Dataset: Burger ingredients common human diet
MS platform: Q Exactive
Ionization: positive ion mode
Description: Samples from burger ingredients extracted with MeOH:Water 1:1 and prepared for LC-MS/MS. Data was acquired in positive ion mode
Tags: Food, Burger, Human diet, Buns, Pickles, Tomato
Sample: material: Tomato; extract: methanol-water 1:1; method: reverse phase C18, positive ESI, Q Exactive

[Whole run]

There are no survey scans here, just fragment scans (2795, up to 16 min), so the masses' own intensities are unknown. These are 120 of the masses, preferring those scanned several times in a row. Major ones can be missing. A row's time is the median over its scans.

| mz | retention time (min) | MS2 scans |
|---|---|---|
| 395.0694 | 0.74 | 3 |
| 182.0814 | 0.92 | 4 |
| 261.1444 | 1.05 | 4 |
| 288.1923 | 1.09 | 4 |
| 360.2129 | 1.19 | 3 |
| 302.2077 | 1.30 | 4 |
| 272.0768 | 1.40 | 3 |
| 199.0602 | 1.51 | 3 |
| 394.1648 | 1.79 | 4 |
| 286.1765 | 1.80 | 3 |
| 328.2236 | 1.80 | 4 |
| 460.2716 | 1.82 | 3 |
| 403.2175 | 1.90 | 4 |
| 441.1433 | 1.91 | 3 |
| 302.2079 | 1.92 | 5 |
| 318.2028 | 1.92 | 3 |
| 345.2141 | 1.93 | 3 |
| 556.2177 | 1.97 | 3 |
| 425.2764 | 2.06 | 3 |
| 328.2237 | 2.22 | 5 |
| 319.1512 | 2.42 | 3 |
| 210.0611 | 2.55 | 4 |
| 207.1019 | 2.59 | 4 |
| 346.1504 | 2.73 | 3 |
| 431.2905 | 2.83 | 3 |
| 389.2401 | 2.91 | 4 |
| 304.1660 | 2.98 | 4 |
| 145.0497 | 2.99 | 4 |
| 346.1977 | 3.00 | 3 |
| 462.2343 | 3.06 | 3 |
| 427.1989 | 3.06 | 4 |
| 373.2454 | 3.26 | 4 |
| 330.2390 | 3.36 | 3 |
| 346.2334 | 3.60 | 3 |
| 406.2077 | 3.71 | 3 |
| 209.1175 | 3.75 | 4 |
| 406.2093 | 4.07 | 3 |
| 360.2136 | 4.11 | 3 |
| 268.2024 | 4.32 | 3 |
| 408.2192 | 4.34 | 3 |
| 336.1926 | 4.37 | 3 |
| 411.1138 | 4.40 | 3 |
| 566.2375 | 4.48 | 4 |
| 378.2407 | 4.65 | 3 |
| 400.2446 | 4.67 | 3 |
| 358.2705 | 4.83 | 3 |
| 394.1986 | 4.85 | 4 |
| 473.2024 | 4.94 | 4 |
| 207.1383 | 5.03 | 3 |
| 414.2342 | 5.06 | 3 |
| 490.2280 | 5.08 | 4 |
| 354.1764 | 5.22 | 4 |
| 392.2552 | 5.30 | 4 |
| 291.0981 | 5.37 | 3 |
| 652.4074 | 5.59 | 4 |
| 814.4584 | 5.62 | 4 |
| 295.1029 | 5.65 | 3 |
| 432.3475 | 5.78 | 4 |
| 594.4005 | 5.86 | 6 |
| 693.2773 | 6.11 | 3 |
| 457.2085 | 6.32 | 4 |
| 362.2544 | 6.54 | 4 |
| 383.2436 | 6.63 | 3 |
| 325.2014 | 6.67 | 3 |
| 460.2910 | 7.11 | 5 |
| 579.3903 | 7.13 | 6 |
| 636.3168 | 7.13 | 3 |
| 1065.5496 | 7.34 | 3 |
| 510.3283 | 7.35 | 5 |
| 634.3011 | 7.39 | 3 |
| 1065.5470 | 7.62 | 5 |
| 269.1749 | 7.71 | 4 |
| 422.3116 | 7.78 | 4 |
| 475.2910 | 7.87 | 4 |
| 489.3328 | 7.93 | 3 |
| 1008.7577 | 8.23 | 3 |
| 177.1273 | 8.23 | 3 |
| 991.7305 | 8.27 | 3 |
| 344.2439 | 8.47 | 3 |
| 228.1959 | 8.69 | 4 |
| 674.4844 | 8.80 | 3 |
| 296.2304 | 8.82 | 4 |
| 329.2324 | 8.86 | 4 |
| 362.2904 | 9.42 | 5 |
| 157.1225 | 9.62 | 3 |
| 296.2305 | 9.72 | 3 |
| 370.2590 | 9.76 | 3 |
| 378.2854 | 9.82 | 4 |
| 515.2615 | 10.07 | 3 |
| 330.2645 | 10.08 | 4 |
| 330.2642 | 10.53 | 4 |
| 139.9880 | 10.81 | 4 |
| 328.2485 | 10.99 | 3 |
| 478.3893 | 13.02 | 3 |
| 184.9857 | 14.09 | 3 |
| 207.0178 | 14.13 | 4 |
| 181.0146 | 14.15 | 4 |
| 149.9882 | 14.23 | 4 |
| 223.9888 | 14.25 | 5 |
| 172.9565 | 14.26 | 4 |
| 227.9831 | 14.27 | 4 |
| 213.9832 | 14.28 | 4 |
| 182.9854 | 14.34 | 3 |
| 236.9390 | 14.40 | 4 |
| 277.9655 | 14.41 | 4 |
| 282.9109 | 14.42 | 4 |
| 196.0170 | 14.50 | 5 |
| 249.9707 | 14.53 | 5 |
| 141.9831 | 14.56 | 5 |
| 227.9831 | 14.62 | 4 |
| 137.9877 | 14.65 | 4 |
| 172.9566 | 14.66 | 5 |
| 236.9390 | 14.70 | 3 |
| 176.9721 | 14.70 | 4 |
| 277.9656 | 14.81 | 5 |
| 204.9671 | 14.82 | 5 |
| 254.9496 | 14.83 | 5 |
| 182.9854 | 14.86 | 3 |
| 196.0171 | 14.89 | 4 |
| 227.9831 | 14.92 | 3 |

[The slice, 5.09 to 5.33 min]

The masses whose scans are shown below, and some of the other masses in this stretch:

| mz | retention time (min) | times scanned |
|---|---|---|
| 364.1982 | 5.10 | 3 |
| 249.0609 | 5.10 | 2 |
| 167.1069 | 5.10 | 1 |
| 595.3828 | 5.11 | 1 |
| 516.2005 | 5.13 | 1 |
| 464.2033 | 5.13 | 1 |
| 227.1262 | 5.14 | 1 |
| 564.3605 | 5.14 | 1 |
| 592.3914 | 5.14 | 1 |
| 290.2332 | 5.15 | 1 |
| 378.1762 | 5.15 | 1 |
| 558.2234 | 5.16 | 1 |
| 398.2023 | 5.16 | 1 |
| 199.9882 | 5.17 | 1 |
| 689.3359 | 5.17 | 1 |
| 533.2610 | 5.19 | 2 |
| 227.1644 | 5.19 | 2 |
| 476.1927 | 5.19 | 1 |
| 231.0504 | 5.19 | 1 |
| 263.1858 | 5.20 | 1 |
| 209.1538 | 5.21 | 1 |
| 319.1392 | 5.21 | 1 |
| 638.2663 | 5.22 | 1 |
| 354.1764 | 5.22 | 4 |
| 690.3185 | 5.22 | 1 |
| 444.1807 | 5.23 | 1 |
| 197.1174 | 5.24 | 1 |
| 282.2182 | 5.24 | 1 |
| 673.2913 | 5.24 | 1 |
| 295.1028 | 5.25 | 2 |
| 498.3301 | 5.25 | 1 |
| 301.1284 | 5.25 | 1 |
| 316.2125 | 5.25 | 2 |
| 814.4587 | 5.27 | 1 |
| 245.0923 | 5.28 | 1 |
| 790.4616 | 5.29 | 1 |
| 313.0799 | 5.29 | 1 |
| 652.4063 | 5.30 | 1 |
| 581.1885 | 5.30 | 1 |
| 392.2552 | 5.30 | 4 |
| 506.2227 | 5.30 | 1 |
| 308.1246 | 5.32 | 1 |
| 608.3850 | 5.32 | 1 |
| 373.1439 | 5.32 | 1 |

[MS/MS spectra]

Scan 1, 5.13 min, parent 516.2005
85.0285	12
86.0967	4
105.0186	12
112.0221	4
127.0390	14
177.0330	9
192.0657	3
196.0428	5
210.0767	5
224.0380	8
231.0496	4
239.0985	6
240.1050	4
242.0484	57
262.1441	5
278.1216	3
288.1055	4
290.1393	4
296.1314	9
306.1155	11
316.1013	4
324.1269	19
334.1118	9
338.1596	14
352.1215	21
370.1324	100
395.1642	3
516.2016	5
Small ions: 127.0390 C6H7O3+, 105.0186 C3H5O4+, 85.0285 C4H5O2+. Formula: undetermined. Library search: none.

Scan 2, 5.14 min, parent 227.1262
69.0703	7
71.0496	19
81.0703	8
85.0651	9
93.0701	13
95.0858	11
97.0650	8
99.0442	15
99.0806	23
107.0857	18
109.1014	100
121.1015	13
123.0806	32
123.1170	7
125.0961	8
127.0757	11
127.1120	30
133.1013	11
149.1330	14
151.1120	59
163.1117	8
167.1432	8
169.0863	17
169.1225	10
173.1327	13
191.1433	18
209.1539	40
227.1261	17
Small ions: 151.1120 C10H15O+, 127.1120 C8H15O+, 123.0806 C8H11O+, 109.1014 C8H13+, 99.0806 C6H11O+. Formula: undetermined. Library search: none.

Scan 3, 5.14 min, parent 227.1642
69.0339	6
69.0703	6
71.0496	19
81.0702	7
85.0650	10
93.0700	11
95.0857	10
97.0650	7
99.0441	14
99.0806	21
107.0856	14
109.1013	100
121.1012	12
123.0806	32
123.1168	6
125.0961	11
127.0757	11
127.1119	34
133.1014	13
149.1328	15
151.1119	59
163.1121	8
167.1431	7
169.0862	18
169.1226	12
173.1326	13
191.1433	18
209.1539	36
Fragment formulas: 209.1539 C13H21O2+, 151.1119 C10H15O+, 127.1119 C8H15O+, 109.1013 C8H13+. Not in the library, but it fragments like 7-methylidene-10-oxo-4-propan-2-ylundec-5-enoic acid (C=C(C=CC(CCC(=O)O)C(C)C)CCC(C)=O) offset by -26.0157 = -C2H2. Ion C13H23O3+, neutral C13H22O3. The formula is firmer than the structure.

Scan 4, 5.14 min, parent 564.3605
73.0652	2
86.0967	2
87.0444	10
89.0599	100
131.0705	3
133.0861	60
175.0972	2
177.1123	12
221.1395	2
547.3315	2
Fragment formulas: 177.1123 C8H17O4+, 133.0861 C6H13O3+, 89.0599 C4H9O2+, 87.0444 C4H7O2+. Tentative: dodecaethylene glycol (C24H50O13, [M+NH4]+), OCCOCCOCCOCCOCCOCCOCCOCCOCCOCCOCCOCCO, or a close isomer. Class: Organic oxygen compounds / Organooxygen compounds.

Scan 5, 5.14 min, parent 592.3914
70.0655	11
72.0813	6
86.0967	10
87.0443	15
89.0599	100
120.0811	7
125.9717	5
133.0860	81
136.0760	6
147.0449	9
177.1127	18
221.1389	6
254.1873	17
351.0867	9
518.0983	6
Fragment formulas: 177.1127 C8H17O4+, 133.0860 C6H13O3+, 89.0599 C4H9O2+. C26H58NO13+; most likely C26H54O13 as [M+NH4]+. No structure assigned. Likely class: Organooxygen compounds.
Chance of each structure for C26H54O13 [M+NH4]+: CCOCCOCCOCCOCCOCCOCCOCCOCCOCCOCCOCCOCCO, p=16%; OCCOCCOCCOCCOCCOCCCCOCCOCCOCCOCCOCCOCCO, p=9%; other, p=75%

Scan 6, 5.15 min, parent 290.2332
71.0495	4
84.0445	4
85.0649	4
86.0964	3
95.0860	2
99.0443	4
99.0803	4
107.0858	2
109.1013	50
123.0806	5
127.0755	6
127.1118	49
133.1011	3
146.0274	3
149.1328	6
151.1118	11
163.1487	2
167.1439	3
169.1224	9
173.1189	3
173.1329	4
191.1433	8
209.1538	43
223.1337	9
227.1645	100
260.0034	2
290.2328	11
Ion formula probably C15H32NO4+.

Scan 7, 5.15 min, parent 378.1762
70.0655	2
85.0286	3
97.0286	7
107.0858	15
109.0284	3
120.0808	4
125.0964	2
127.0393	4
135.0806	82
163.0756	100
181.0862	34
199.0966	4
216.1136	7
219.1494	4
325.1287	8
Assigned ions: 163.0756 C10H11O2+, 135.0806 C9H11O+. C16H28NO9+; most likely C16H24O9 as [M+NH4]+. No structure assigned. Likely class: Prenol lipids.

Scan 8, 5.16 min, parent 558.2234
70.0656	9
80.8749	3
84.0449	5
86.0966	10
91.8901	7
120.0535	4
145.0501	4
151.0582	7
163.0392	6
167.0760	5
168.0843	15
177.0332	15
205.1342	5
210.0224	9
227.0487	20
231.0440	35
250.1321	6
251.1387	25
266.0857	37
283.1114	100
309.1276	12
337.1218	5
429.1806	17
Precursor loses C5H7NO3 to 429.1806. Small ions: 86.0966 C5H12N+, 70.0656 C4H8N+. Formula: undetermined. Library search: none.

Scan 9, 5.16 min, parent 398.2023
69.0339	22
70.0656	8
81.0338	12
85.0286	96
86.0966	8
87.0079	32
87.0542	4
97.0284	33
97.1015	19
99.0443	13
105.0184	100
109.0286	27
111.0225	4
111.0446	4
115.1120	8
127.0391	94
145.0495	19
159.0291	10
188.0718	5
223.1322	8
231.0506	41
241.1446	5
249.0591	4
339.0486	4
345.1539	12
Peaks explained: 127.0391 C6H7O3+, 105.0184 C3H5O4+, 85.0286 C4H5O2+. C16H32NO10+; most likely C16H28O10 as [M+NH4]+. No structure assigned.

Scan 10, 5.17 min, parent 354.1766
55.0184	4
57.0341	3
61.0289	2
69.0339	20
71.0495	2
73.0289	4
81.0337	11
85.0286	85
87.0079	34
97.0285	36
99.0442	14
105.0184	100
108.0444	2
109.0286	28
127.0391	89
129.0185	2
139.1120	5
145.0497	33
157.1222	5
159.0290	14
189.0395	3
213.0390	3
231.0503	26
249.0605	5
Assigned ions: 127.0391 C6H7O3+, 105.0184 C3H5O4+, 85.0286 C4H5O2+. C14H28NO9+; most likely C14H24O9 as [M+NH4]+. No structure assigned. Likely class: Fatty Acyls.
Chance of each structure for C14H24O9 [M+NH4]+: CC(C)CCOC1OC(COC(=O)CC(=O)O)C(O)C(O)C1O (in silico), p=7%; CCCCCOC1OC(COC(=O)CC(=O)O)C(O)C(O)C1O (in silico), p=5%; other, p=88%

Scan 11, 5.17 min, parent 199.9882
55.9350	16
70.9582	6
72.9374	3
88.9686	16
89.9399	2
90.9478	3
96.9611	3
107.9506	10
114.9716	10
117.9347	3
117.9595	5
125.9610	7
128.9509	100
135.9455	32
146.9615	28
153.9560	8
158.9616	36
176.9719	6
Likely inorganic or metal-containing ion.

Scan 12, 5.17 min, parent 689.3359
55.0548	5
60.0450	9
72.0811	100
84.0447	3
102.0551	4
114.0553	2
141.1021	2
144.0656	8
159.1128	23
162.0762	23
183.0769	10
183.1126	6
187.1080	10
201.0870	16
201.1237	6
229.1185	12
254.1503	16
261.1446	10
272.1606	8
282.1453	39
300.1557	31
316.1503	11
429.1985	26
Assigned ions: 300.1557 C13H22N3O5+, 282.1453 C13H20N3O4+, 254.1503 C12H20N3O3+, 162.0762 C6H12NO4+, 159.1128 C7H15N2O2+, 72.0811 C4H10N+. C29H49N6O13+; most likely C29H48N6O13 as [M+H]+. No structure assigned. Likely class: Carboxylic acids and derivatives.

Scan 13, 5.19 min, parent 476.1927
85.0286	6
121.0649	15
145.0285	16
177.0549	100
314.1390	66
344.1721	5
Fragment formulas: 344.1721 C16H26NO7+, 314.1390 C18H20NO4+, 177.0549 C10H9O3+, 145.0285 C9H5O2+, 121.0649 C8H9O+, 85.0286 C4H5O2+. C24H30NO9+; most likely C24H29NO9 as [M+H]+. No structure assigned. Likely class: Organooxygen compounds.
Chance of each structure for C24H29NO9 [M+H]+: COc1cc(C=CC(=O)NCCc2ccc(O)cc2)ccc1OC1OC(CO)C(O)C(O)C1O, p=47%; N-feruloyl tyramine-4-O-glucoside, COc1cc(C=CC(=O)NCCc2ccc(OC3OC(CO)C(O)C(O)C3O)cc2)ccc1O, p=30%; other, p=23%

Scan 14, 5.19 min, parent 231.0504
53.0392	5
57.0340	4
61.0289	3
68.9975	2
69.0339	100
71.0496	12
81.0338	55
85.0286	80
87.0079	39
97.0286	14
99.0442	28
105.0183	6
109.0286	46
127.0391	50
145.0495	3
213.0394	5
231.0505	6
Assigned product ions: 127.0391 C6H7O3+, 85.0286 C4H5O2+, 81.0338 C5H5O+, 69.0339 C4H5O+. The ion is C9H11O7+.

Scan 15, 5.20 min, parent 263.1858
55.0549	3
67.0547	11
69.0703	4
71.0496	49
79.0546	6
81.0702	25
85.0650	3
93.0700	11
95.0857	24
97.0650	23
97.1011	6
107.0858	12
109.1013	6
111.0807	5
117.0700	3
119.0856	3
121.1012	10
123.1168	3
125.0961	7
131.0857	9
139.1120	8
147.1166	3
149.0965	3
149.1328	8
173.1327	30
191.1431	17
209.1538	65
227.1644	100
Fragment formulas: 227.1644 C13H23O3+, 209.1538 C13H21O2+, 173.1327 C13H17+, 71.0496 C4H7O+. C13H27O5+; most likely C13H26O5 as [M+H]+. No structure assigned.
Chance of each structure for C13H26O5 [M+H]+: O=C(O)CCCCCCCC(O)C(O)CCCO (in silico), p=12%; other, p=88%

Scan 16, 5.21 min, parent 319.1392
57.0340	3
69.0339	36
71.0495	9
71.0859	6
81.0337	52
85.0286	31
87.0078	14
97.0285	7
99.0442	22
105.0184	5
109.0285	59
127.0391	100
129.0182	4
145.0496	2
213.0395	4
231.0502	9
Appears at about the same time as scan 10, and together they fit one molecule, C14H24O9, as [M+NH4]+ there and [M+H-H2O]+ here. So this ion is probably C14H23O8+.

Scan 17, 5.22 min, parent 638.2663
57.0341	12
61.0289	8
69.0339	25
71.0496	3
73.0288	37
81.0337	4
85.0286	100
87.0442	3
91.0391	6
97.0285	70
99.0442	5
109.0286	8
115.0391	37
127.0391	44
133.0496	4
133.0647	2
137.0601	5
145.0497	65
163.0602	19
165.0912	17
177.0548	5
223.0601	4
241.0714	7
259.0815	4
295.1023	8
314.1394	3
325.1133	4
Fragment formulas: 97.0285 C5H5O2+, 85.0286 C4H5O2+. Tentatively C=CCc1ccc(OC2OC(COC3OCC(O)C(O)C3O)C(O)C(O)C2OC2OC(CO)C(O)C(O)C2O)c(OC)c1 or a related isomer (C27H40O16, [M+NH4]+).
Chance of each structure for C27H40O16 [M+NH4]+: C=CCc1ccc(OC2OC(COC3OCC(O)C(O)C3O)C(O)C(O)C2OC2OC(CO)C(O)C(O)C2O)c(OC)c1, p=23%; other, p=77%

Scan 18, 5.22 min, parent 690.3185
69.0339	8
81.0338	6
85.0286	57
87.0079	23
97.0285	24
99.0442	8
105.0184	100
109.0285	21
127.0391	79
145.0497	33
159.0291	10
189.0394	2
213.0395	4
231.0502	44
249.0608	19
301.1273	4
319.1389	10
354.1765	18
Appears at about the same time as scan 10, and the two masses fit one molecule, C14H24O9, as [M+NH4]+ there and [2M+NH4]+ here. That would make the ion C28H52NO18+.

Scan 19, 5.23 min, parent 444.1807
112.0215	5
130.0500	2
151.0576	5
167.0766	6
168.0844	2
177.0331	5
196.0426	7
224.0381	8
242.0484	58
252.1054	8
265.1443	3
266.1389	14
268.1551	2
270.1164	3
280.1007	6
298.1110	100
Fragment formulas: 298.1110 C14H20NO4S+, 242.0484 C10H12NO4S+. Ion formula probably C19H30N3O7S+.

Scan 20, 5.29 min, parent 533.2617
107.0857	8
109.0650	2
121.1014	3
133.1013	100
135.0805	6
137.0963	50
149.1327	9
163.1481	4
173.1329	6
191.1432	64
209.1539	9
Fragment formulas: 209.1539 C13H21O2+, 191.1432 C13H19O+, 137.0963 C9H13O+, 133.1013 C10H13+. Tentatively CC1=CC(=O)CC(C)(C)C1C=CC(C)OC1OC(CO)C(O)C(O)C1OC1OC(CO)C(O)C(O)C1O or a related isomer (C25H40O12, [M+H]+). Likely class: Fatty Acyls.
Chance of each structure for C25H40O12 [M+H]+: CC1=CC(=O)CC(C)(C)C1C=CC(C)OC1OC(CO)C(O)C(O)C1OC1OC(CO)C(O)C(O)C1O, p=12%; CC1=CC(=O)CC(C)(C)C1C=CC(C)OC1OC(COC2OC(CO)C(O)C(O)C2O)C(O)C(O)C1O, p=11%; other, p=77%

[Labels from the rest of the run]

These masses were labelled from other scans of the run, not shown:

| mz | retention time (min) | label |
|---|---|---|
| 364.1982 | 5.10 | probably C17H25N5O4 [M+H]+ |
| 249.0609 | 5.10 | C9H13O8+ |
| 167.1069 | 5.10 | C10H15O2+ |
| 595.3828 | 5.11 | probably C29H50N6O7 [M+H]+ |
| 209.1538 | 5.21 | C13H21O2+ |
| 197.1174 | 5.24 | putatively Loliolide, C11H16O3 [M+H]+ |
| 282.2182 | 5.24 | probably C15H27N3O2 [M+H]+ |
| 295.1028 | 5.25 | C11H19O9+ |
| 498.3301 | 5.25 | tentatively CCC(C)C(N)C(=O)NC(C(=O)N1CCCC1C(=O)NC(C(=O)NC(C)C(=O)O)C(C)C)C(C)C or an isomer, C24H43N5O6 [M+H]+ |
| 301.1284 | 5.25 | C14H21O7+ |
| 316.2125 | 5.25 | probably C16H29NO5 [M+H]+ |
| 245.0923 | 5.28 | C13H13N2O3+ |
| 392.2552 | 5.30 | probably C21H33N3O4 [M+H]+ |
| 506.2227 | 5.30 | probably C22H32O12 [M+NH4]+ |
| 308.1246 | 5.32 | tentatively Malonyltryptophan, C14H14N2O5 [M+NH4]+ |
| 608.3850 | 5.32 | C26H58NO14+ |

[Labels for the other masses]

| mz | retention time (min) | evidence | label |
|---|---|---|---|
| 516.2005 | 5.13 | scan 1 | not assigned |
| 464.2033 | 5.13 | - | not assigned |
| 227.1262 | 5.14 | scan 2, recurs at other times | not assigned (perhaps background, or a peak's tail) |
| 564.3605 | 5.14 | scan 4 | tentatively dodecaethylene glycol or an isomer, C24H50O13 [M+NH4]+, usually a lab contaminant |
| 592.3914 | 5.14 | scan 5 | probably C26H54O13 [M+NH4]+ |
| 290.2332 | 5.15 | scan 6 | tentatively C15H32NO4+ |
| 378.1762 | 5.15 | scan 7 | probably C16H24O9 [M+NH4]+ |
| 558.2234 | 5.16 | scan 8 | not assigned |
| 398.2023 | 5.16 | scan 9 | probably C16H28O10 [M+NH4]+ |
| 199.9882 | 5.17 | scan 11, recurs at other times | probably an inorganic or metal-containing ion (perhaps background, or a peak's tail) |
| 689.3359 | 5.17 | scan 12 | probably C29H48N6O13 [M+H]+ |
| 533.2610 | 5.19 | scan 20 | tentatively CC1=CC(=O)CC(C)(C)C1C=CC(C)OC1OC(CO)C(O)C(O)C1OC1OC(CO)C(O)C(O)C1O or an isomer, C25H40O12 [M+H]+ |
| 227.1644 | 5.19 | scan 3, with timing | probably [M+H-2H2O]+ of the molecule that gives 263.1858 (C13H26O5) |
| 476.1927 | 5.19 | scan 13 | probably C24H29NO9 [M+H]+ |
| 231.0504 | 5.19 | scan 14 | C9H11O7+ |
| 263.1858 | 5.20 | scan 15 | probably C13H26O5 [M+H]+ |
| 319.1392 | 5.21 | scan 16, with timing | probably [M+H-H2O]+ of the molecule that gives 354.1764 (C14H24O9) |
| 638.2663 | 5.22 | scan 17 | tentatively C=CCc1ccc(OC2OC(COC3OCC(O)C(O)C3O)C(O)C(O)C2OC2OC(CO)C(O)C(O)C2O)c(OC)c1 or an isomer, C27H40O16 [M+NH4]+ |
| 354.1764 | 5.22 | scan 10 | probably C14H24O9 [M+NH4]+ |
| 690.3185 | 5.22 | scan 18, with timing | probably [2M+NH4]+ of the molecule that gives 354.1764 (C14H24O9) |
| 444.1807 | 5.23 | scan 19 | tentatively C19H30N3O7S+ |
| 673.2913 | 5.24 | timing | probably [2M+H]+ of the molecule that gives 354.1764 (C14H24O9) |
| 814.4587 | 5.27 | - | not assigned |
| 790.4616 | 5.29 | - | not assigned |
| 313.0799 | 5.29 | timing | probably [M+Na]+ of the molecule that gives 308.1246 (tentatively Malonyltryptophan) |
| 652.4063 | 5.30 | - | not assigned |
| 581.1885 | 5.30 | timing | probably [2M+H]+ of the molecule that gives 308.1246 (tentatively Malonyltryptophan) |
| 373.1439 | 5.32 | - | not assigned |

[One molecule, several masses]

- At 5.20 min, 2 masses probably come from one molecule, C13H26O5: 263.1858 [M+H]+ and 227.1644 [M+H-2H2O]+.
- At 5.22 min, 4 masses probably come from one molecule, C14H24O9: 354.1764 [M+NH4]+, 319.1392 [M+H-H2O]+, 673.2913 [2M+H]+ and 690.3185 [2M+NH4]+.
- At 5.32 min, 3 masses probably come from one molecule, tentatively Malonyltryptophan (C14H14N2O5): 308.1246 [M+NH4]+, 313.0799 [M+Na]+ and 581.1885 [2M+H]+.